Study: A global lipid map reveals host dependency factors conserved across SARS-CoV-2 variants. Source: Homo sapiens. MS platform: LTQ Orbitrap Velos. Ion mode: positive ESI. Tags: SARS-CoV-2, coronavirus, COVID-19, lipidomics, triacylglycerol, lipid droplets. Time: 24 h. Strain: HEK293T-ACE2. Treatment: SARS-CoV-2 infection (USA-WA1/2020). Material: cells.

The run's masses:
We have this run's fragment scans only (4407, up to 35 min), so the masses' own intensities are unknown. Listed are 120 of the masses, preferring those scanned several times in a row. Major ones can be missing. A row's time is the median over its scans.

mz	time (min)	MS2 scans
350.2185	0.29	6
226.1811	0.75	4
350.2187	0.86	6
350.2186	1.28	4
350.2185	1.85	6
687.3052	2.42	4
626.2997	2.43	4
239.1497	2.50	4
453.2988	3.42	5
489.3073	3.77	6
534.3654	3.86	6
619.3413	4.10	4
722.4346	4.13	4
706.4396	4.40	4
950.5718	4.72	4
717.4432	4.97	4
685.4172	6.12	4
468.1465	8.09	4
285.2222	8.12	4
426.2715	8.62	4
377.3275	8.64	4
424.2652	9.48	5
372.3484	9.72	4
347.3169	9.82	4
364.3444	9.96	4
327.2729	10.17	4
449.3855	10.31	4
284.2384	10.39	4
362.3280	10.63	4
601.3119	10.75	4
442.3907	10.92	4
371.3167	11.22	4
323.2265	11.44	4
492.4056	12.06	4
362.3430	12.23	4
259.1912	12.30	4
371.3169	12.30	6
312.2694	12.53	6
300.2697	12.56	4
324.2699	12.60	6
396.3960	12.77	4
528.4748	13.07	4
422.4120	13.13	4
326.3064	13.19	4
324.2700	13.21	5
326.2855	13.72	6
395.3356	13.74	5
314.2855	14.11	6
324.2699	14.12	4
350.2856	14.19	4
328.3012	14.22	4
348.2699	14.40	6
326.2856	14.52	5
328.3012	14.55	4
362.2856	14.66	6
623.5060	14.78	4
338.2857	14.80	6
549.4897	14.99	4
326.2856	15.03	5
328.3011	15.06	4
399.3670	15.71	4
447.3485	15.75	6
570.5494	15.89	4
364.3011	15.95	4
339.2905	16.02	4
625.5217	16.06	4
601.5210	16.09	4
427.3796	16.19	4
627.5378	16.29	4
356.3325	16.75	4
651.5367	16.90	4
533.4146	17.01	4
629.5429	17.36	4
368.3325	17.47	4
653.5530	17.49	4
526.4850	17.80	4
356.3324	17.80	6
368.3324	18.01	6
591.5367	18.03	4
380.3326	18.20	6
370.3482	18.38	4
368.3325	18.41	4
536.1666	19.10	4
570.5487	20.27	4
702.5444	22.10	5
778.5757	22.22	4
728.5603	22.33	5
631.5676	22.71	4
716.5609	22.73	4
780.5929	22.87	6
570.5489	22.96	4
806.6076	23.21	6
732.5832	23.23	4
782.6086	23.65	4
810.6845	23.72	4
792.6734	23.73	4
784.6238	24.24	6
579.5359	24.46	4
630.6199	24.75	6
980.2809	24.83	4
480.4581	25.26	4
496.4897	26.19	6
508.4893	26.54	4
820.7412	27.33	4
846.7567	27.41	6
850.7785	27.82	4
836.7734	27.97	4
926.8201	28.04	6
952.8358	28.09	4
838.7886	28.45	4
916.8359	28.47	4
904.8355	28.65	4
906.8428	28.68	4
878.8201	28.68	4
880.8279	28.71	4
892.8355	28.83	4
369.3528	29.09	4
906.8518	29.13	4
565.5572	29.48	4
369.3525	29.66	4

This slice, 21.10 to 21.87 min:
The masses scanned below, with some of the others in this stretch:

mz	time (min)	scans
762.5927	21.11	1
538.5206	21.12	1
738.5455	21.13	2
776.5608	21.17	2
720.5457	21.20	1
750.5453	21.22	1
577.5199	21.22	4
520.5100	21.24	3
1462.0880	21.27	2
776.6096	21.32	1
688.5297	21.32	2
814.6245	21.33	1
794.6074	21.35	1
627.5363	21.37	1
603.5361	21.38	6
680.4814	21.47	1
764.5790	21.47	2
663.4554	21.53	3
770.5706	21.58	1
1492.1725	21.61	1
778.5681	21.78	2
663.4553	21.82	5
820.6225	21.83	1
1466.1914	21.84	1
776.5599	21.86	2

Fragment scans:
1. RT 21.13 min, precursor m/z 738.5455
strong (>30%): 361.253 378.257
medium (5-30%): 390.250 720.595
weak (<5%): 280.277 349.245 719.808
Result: The ion is C42H77NO7P+. (p = 0.96) Likely class: Glycerophospholipids. This scan alone may not settle the call.

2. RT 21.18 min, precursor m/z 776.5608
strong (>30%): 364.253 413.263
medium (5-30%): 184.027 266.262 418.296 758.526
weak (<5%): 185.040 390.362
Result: Tentative composition C45H79NO7P+. (p = 0.60).
Annotated peaks: 418.296 = C25H40NO4+; 758.526 = C45H75O7P+•

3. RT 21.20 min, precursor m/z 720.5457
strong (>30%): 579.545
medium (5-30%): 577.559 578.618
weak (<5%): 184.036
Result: Tentative composition C39H77NO8P+. What was isolated is the M+2 isotope of that ion.

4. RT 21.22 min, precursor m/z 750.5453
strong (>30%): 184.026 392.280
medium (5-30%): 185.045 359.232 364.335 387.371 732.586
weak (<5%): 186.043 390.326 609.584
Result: Tentative composition C43H77NO7P+. This scan alone may not settle the call.

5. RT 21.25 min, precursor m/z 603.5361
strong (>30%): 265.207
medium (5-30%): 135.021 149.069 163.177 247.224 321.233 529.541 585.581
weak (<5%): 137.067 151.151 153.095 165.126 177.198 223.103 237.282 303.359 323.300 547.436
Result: Tentative composition C39H71O4+. Much of the strong signal is not assigned to this ion.

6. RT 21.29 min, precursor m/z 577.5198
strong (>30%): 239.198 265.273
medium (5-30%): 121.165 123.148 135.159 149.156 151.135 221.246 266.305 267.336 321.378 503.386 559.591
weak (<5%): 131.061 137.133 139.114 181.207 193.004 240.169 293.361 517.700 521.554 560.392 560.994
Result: The ion is C37H69O4+. This scan alone may not settle the call. Much of the strong signal is not assigned to this ion.

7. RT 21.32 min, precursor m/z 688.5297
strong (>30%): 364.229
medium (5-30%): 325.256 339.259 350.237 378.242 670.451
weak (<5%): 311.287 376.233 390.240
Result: The ion is C38H75NO7P+. This scan alone may not settle the call.

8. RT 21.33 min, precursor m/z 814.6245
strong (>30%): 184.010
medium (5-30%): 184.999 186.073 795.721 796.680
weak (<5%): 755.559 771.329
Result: Tentative composition C46H87NO8P+. What was isolated is the M+2 isotope of that ion.

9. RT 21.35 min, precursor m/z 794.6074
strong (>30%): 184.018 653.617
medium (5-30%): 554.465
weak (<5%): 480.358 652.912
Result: Tentative composition C46H85NO7P+.

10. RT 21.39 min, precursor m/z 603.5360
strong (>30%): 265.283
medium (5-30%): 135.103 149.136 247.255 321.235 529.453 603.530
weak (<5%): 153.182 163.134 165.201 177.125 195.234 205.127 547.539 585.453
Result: The ion is C39H71O4+. This scan alone may not settle the call. Much of the strong signal is not assigned to this ion.

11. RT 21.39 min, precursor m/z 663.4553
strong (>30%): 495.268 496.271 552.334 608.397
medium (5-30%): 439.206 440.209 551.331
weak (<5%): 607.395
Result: Likely Tris(2,4-di-tert-butylphenyl)phosphate, CC(C)(C)c1ccc(OP(=O)(Oc2ccc(C(C)(C)C)cc2C(C)(C)C)Oc2ccc(C(C)(C)C)cc2C(C)(C)C)c(C(C)(C)C)c1 (C42H63O4P, [M+H]+).

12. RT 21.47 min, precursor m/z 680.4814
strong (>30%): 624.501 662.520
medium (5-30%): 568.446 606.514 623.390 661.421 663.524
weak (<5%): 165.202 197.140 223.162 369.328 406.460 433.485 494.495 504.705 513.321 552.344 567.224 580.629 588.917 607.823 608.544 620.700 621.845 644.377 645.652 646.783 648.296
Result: Tentative composition C42H67NO4P+. This ion alone may not settle the call. Much of the strong signal is not assigned to this ion.

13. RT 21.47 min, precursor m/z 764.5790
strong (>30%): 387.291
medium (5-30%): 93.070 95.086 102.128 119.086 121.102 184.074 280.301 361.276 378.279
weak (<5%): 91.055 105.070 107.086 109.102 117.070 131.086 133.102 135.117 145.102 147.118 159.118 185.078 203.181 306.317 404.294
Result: By mass alone: 121.102 C9H13+, 119.086 C9H11+, 102.128 C6H16N+, 95.086 C7H11+, 93.070 C7H9+.

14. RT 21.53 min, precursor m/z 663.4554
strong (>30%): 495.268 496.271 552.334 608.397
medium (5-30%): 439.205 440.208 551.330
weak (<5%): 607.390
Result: Likely Tris(2,4-di-tert-butylphenyl)phosphate, CC(C)(C)c1ccc(OP(=O)(Oc2ccc(C(C)(C)C)cc2C(C)(C)C)Oc2ccc(C(C)(C)C)cc2C(C)(C)C)c(C(C)(C)C)c1 (C42H63O4P, [M+H]+).

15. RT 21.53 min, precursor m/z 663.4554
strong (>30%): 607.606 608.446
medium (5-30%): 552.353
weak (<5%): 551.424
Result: The ion is C42H64O4P+. This scan alone may not settle the call. Much of the strong signal is not assigned to this ion.

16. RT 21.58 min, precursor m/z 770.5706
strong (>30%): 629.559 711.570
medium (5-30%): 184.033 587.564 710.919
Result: Tentative composition C43H81NO8P+.

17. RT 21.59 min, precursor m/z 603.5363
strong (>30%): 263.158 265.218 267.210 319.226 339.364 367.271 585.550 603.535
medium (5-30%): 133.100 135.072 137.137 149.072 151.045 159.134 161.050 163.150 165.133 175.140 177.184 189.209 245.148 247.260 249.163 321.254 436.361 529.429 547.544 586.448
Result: Tentative composition C39H71O4+.

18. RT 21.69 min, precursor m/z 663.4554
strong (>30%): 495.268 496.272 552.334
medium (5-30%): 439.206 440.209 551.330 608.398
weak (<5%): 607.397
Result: Likely Tris(2,4-di-tert-butylphenyl)phosphate, CC(C)(C)c1ccc(OP(=O)(Oc2ccc(C(C)(C)C)cc2C(C)(C)C)Oc2ccc(C(C)(C)C)cc2C(C)(C)C)c(C(C)(C)C)c1 (C42H63O4P, [M+H]+).

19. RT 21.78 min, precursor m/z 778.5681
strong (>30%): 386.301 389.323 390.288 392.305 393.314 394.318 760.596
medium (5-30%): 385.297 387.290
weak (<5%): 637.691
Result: Tentative composition C45H79NO7P+. What was isolated is the M+2 isotope of that ion.

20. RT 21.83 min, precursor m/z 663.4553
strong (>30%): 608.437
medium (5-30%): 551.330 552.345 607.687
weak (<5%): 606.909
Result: Likely Tris(2,4-di-tert-butylphenyl)phosphate, CC(C)(C)c1ccc(OP(=O)(Oc2ccc(C(C)(C)C)cc2C(C)(C)C)Oc2ccc(C(C)(C)C)cc2C(C)(C)C)c(C(C)(C)C)c1 (C42H63O4P, [M+H]+). (p = 0.77). Likely class: Organic phosphoric acids and derivatives. This scan alone may not settle the call.
Possible structures for C42H63O4P [M+H]+ (probability): Tris(2,4-di-tert-butylphenyl)phosphate, CC(C)(C)c1ccc(OP(=O)(Oc2ccc(C(C)(C)C)cc2C(C)(C)C)Oc2ccc(C(C)(C)C)cc2C(C)(C)C)c(C(C)(C)C)c1 77%; something else 23%
Annotated peaks: 551.330 = C34H48O4P+ loss of C8H16; 608.437 = C39H61O3P+•

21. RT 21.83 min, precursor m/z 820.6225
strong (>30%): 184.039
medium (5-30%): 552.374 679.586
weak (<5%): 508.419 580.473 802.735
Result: Tentative composition C48H87NO7P+. This scan alone may not settle the call.

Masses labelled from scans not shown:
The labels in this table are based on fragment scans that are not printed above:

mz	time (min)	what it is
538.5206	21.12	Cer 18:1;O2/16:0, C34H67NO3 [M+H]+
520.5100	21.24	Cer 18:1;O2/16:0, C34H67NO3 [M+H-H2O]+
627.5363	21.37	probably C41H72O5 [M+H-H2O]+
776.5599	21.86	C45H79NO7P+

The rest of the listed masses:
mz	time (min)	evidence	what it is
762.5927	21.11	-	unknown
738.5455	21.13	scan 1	probably C42H77NO7P+
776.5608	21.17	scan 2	tentatively C45H79NO7P+
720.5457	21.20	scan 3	perhaps an isotope peak of C39H77NO8P+
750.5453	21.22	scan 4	tentatively C43H77NO7P+
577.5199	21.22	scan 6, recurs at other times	probably C37H69O4+ (the spectrum may be mixed) (perhaps background, or a peak's tail)
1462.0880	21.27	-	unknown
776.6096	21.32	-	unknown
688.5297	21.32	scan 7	probably C38H75NO7P+
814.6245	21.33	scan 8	perhaps an isotope peak of C46H87NO8P+
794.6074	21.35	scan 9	tentatively C46H85NO7P+
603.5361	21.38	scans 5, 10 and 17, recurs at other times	tentatively C39H71O4+ (the spectrum may be mixed) (perhaps background, or a peak's tail)
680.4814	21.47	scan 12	tentatively C42H67NO4P+ (the spectrum may be mixed)
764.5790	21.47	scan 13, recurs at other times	unknown (perhaps background, or a peak's tail)
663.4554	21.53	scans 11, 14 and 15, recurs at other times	likely Tris(2,4-di-tert-butylphenyl)phosphate, C42H63O4P [M+H]+, usually a lab contaminant (perhaps background, or a peak's tail)
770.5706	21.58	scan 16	tentatively C43H81NO8P+
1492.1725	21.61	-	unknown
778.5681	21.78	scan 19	perhaps an isotope peak of C45H79NO7P+
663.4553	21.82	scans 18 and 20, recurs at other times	likely Tris(2,4-di-tert-butylphenyl)phosphate, C42H63O4P [M+H]+, usually a lab contaminant (perhaps background, or a peak's tail)
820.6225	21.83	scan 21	tentatively C48H87NO7P+
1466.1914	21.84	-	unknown